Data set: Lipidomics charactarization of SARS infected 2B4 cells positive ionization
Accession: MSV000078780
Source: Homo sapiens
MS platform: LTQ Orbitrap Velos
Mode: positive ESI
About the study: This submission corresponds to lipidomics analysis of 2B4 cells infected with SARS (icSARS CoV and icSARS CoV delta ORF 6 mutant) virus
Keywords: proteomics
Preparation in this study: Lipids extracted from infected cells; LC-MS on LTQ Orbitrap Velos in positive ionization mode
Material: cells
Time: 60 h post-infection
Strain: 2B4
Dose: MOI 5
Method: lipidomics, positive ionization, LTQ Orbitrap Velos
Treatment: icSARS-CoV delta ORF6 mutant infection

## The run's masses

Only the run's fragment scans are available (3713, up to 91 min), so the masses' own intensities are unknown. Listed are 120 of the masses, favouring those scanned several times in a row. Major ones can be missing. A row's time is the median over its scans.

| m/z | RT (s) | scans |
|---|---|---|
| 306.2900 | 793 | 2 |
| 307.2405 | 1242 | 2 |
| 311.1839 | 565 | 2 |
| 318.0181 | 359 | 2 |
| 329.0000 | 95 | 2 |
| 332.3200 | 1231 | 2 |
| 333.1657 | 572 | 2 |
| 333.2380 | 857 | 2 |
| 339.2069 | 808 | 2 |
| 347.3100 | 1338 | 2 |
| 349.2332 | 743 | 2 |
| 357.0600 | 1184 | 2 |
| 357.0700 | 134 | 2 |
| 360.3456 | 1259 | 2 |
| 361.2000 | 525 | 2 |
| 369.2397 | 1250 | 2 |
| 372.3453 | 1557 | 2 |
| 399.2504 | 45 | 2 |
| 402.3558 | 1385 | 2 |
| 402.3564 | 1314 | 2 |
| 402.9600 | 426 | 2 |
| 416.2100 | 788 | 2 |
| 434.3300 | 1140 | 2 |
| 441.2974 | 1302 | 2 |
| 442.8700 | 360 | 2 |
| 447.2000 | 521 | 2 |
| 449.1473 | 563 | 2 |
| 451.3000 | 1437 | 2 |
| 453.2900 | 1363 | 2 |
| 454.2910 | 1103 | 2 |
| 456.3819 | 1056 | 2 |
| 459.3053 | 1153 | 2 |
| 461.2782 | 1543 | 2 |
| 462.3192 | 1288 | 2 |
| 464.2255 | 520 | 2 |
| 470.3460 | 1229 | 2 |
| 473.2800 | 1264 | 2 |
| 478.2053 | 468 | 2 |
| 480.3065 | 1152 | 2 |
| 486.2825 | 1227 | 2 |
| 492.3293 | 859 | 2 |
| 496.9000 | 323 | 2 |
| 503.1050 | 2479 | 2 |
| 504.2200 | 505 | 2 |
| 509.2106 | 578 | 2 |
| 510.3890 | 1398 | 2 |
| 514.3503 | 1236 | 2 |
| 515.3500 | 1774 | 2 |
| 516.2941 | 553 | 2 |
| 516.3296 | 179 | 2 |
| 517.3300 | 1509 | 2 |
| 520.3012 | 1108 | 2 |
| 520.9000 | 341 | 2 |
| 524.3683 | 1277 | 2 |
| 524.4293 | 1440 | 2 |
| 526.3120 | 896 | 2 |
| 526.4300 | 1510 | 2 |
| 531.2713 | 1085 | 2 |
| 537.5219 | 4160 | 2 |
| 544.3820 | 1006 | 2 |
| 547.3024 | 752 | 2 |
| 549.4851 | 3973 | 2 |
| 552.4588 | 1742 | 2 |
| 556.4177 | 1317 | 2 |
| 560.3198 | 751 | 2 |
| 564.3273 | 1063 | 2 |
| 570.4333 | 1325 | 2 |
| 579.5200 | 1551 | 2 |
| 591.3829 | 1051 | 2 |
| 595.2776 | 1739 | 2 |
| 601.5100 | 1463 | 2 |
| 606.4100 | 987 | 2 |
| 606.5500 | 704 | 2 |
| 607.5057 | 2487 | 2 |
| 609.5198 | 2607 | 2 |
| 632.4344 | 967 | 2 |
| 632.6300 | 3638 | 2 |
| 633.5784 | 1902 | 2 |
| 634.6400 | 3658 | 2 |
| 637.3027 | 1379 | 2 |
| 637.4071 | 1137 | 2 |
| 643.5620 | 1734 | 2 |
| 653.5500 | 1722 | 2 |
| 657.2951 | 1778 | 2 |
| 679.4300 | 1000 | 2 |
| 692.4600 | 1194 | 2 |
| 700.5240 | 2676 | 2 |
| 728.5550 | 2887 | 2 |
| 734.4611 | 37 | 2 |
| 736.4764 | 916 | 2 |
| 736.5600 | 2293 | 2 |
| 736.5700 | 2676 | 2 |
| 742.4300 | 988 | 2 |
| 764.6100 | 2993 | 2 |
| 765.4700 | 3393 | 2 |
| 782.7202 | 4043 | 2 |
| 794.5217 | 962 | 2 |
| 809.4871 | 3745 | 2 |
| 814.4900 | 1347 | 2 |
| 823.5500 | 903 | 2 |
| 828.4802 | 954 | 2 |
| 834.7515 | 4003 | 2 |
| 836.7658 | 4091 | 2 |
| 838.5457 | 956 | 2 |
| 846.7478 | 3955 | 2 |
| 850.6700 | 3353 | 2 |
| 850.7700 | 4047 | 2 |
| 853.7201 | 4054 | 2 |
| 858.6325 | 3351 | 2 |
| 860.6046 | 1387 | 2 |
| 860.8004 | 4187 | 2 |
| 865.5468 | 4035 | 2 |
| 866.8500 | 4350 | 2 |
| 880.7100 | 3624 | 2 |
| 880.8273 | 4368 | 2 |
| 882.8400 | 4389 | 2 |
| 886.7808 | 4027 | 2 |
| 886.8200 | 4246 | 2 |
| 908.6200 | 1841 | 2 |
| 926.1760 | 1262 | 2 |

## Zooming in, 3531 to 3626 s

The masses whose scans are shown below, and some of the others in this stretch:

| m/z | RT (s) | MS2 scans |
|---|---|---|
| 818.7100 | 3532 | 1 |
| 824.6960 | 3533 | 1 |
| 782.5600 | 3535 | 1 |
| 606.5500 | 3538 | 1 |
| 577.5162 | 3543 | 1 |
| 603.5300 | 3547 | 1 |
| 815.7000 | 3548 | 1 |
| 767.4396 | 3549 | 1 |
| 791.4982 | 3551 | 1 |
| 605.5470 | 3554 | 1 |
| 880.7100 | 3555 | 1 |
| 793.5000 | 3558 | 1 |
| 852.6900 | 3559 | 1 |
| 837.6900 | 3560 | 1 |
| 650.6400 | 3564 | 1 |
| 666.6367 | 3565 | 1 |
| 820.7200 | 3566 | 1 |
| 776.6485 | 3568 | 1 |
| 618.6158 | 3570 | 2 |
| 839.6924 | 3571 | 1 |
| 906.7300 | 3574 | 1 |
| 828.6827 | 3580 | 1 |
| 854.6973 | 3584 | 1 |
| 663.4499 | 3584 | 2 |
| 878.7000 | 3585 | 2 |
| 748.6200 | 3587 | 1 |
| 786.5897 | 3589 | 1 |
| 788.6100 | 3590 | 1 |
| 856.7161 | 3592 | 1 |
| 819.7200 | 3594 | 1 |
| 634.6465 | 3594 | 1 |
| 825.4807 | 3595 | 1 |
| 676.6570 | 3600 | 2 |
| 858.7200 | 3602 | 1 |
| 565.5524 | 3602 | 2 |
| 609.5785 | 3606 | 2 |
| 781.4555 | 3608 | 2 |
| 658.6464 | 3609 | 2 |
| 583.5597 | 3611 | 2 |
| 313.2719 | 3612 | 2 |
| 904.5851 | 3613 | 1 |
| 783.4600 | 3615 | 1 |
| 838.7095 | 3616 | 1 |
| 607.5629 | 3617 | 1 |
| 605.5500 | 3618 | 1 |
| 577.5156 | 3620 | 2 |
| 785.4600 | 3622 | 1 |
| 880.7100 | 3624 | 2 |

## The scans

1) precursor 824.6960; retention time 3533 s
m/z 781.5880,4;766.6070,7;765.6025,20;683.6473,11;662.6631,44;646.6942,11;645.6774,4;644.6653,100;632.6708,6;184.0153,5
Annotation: A weak lead: HexCer 43:2;O2, C49H93NO8, [M+H]+. This scan alone may not settle the call.

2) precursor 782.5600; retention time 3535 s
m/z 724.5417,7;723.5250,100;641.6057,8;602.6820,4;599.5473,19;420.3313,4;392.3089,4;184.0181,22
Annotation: A weak lead: PC 34:1, C42H82NO8P, [M+Na]+. This scan alone may not settle the call.

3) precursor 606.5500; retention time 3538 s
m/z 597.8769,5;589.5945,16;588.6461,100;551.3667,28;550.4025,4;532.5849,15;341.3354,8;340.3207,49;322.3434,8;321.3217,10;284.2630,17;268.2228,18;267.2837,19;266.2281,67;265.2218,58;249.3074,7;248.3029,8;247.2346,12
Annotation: Best ion formula, uncertain: C39H73O4+. The selected precursor is its M+1 isotope peak.

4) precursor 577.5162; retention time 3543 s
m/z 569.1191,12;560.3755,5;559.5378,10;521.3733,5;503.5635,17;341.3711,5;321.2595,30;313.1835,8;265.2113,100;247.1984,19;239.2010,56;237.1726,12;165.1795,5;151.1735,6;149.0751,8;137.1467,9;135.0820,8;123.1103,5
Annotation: The ion is C37H69O4+. This scan alone may not settle the call.

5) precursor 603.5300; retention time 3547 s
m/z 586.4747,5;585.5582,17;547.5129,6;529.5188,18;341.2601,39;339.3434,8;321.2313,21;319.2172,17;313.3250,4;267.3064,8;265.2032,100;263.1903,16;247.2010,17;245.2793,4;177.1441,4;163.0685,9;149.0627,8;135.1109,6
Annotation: Best ion formula, uncertain: C39H71O4+. This scan alone may not settle the call.

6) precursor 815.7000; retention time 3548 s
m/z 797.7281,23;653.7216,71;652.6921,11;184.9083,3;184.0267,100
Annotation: Best ion formula, uncertain: C47H96N2O6P+. This scan alone may not settle the call.

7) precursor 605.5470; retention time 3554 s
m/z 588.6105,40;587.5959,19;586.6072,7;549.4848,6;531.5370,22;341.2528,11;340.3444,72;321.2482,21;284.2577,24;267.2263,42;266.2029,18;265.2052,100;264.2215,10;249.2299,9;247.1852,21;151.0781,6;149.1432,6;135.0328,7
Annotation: The ion is C39H73O4+. This scan alone may not settle the call. Much of the strong signal is not assigned to this ion.

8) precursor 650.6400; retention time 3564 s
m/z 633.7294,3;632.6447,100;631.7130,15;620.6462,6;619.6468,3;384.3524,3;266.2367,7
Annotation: The ion is C42H84NO3+. This scan alone may not settle the call. Much of the strong signal is not assigned to this ion.

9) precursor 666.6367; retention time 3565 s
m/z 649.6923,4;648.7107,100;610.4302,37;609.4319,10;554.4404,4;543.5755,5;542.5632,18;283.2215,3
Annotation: Best ion formula, uncertain: C42H84NO4+. Much of the strong signal is not assigned to this ion.

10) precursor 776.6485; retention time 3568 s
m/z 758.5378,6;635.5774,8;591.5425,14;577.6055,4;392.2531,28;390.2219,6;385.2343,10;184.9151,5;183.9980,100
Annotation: Best ion formula, uncertain: C44H91NO7P+. This scan alone may not settle the call. Much of the strong signal is not assigned to this ion.

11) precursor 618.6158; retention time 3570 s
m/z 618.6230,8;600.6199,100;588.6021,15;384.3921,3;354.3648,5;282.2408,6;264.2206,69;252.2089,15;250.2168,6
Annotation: The ion is C41H80NO2+. This scan alone may not settle the call. Much of the strong signal is not assigned to this ion.

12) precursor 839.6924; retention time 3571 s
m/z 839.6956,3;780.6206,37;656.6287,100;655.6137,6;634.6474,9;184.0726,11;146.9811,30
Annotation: Mass differences fit C3H9N to 780.6206. Peaks explained: 780.6206 C44H88NNaO6P+, 634.6474 C42H84NO2+, 146.9811 C2H5NaO4P+. Ion C47H97N2NaO6P+, likely [M+Na]+ of C47H97N2O6P; structure open. Class: Sphingolipids.

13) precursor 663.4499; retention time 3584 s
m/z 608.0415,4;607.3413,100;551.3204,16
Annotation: The ion is C42H64O4P+. This scan alone may not settle the call. Much of the strong signal is not assigned to this ion.

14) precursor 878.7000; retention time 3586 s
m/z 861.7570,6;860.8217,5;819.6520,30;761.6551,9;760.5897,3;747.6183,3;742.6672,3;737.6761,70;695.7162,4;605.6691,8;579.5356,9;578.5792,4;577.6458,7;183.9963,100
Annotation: Best ion formula, uncertain: C50H97NNaO9+. Another ion of the same compound would help confirm this.

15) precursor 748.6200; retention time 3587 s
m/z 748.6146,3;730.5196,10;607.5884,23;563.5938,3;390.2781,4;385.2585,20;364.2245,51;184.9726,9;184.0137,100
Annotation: Best ion formula, uncertain: C42H87NO7P+. This scan alone may not settle the call.

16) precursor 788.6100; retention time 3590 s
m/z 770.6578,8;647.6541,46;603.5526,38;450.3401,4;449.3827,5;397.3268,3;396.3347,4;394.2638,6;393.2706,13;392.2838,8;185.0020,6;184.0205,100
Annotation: Best ion formula, uncertain: C44H87NO8P+. This scan alone may not settle the call.

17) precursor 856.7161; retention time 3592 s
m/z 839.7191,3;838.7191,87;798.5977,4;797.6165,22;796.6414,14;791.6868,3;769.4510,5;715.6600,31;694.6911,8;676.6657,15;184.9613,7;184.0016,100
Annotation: Best ion formula, uncertain: C50H98NO9+. This scan alone may not settle the call.

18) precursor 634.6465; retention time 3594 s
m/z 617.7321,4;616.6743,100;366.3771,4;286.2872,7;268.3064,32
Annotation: Best ion formula, uncertain: C42H84NO2+. This scan alone may not settle the call. Much of the strong signal is not assigned to this ion.

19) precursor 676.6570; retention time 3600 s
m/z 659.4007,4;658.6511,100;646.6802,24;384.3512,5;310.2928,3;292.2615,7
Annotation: The ion is C44H86NO3+. This scan alone may not settle the call.

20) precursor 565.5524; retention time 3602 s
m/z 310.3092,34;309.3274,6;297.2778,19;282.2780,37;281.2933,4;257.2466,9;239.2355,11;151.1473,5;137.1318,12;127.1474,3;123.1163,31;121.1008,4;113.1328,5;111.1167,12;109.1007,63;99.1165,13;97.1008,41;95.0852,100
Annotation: Best ion formula, uncertain: C37H73O3+. Another ion of the same compound would help confirm this.

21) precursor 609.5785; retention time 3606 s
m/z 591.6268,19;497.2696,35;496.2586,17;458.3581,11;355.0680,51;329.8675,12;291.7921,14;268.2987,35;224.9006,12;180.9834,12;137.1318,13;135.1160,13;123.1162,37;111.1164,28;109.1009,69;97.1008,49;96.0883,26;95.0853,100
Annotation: Assigned ions: 135.1160 C10H15+, 123.1162 C9H15+, 111.1164 C8H15+, 109.1009 C8H13+, 97.1008 C7H13+, 95.0853 C7H11+. Best ion formula, uncertain: C39H77O4+.

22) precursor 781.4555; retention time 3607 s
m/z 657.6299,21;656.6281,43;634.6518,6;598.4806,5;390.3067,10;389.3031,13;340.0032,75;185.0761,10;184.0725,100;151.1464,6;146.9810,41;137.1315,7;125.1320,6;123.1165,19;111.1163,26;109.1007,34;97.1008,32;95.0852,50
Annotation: Fragments with one fitting formula: 123.1165 C9H15+, 111.1163 C8H15+, 109.1007 C8H13+, 97.1008 C7H13+, 95.0852 C7H11+. No confident formula. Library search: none.

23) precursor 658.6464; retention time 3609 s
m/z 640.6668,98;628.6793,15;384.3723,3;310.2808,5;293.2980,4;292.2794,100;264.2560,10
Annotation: The ion is C44H84NO2+. This scan alone may not settle the call. Much of the strong signal is not assigned to this ion.

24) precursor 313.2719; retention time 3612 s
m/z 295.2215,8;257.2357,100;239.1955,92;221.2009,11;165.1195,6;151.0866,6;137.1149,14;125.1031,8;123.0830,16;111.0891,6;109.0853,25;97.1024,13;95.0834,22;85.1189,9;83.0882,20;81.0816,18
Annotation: Best ion formula, uncertain: C19H37O3+. This scan alone may not settle the call. Much of the strong signal is not assigned to this ion.

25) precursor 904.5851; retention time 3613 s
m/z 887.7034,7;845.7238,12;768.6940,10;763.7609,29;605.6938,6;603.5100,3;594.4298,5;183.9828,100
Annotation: Best ion formula, uncertain: C47H87NO13P+. This scan alone may not settle the call. Much of the strong signal is not assigned to this ion.

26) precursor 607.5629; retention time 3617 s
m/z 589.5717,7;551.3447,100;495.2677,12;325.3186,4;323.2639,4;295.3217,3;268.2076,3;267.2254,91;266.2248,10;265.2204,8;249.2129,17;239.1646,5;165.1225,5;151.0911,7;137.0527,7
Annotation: The ion is C39H75O4+. This scan alone may not settle the call.

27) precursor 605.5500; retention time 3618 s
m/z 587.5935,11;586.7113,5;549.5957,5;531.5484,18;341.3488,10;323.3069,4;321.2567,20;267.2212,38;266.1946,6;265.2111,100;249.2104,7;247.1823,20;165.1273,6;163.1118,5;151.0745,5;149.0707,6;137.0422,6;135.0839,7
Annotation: Best ion formula, uncertain: C39H73O4+. This scan alone may not settle the call.

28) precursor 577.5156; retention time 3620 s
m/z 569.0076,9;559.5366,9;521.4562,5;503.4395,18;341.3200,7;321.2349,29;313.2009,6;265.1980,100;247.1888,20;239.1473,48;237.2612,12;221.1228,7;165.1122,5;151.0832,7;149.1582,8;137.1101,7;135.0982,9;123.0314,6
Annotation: The ion is C37H69O4+. This scan alone may not settle the call.

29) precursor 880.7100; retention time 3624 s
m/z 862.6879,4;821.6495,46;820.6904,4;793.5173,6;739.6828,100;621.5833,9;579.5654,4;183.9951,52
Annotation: The ion is C52H99NO7P+. This scan alone may not settle the call.

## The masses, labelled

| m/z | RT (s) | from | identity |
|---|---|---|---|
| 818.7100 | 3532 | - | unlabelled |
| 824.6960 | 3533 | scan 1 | tentatively HexCer 43:2;O2, C49H93NO8 [M+H]+ |
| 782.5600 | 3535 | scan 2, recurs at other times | tentatively PC 34:1, C42H82NO8P [M+Na]+ (perhaps background, or a peak's tail) |
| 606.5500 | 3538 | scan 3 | perhaps an isotope peak of C39H73O4+ |
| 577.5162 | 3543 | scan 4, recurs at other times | probably C37H69O4+ (perhaps background, or a peak's tail) |
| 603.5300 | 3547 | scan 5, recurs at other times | tentatively C39H71O4+ (perhaps background, or a peak's tail) |
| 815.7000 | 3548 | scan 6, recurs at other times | tentatively C47H96N2O6P+ (perhaps background, or a peak's tail) |
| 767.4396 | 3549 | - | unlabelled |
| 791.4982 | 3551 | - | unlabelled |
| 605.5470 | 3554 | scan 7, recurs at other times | probably C39H73O4+ (the spectrum may be mixed) (perhaps background, or a peak's tail) |
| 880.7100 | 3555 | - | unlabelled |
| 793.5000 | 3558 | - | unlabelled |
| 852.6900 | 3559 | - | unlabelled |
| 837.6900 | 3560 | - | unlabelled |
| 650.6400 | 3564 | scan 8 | probably C42H84NO3+ (the spectrum may be mixed) |
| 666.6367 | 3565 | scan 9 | tentatively C42H84NO4+ (the spectrum may be mixed) |
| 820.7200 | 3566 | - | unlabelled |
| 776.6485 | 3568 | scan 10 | tentatively C44H91NO7P+ (the spectrum may be mixed) |
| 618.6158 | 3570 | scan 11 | probably C41H80NO2+ (the spectrum may be mixed) |
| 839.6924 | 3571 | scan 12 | probably C47H97N2O6P [M+Na]+ |
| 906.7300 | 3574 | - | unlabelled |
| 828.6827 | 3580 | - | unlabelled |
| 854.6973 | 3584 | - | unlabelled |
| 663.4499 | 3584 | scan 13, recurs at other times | probably C42H64O4P+ (the spectrum may be mixed) (perhaps background, or a peak's tail) |
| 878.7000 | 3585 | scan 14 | tentatively C50H97NNaO9+ |
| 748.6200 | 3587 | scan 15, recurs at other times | tentatively C42H87NO7P+ (perhaps background, or a peak's tail) |
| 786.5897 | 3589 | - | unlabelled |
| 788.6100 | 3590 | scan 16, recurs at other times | tentatively C44H87NO8P+ (perhaps background, or a peak's tail) |
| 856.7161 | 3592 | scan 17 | tentatively C50H98NO9+ |
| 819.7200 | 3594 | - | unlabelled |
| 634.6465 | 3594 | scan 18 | tentatively C42H84NO2+ (the spectrum may be mixed) |
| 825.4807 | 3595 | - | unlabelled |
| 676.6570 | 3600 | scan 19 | probably C44H86NO3+ |
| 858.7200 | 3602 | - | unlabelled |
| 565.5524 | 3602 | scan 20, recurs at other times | tentatively C37H73O3+ (perhaps background, or a peak's tail) |
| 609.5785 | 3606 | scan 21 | tentatively C39H77O4+ |
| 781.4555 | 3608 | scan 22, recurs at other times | unlabelled (perhaps background, or a peak's tail) |
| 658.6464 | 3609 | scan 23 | probably C44H84NO2+ (the spectrum may be mixed) |
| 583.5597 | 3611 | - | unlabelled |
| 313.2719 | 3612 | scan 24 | tentatively C19H37O3+ (the spectrum may be mixed) |
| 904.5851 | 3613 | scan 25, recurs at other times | tentatively C47H87NO13P+ (the spectrum may be mixed) (perhaps background, or a peak's tail) |
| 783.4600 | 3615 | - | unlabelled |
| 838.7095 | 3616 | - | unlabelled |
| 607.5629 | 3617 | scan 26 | probably C39H75O4+ |
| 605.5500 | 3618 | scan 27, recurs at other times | tentatively C39H73O4+ (perhaps background, or a peak's tail) |
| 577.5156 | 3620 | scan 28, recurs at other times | probably C37H69O4+ (perhaps background, or a peak's tail) |
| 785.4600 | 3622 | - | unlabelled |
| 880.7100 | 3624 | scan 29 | probably C52H99NO7P+ |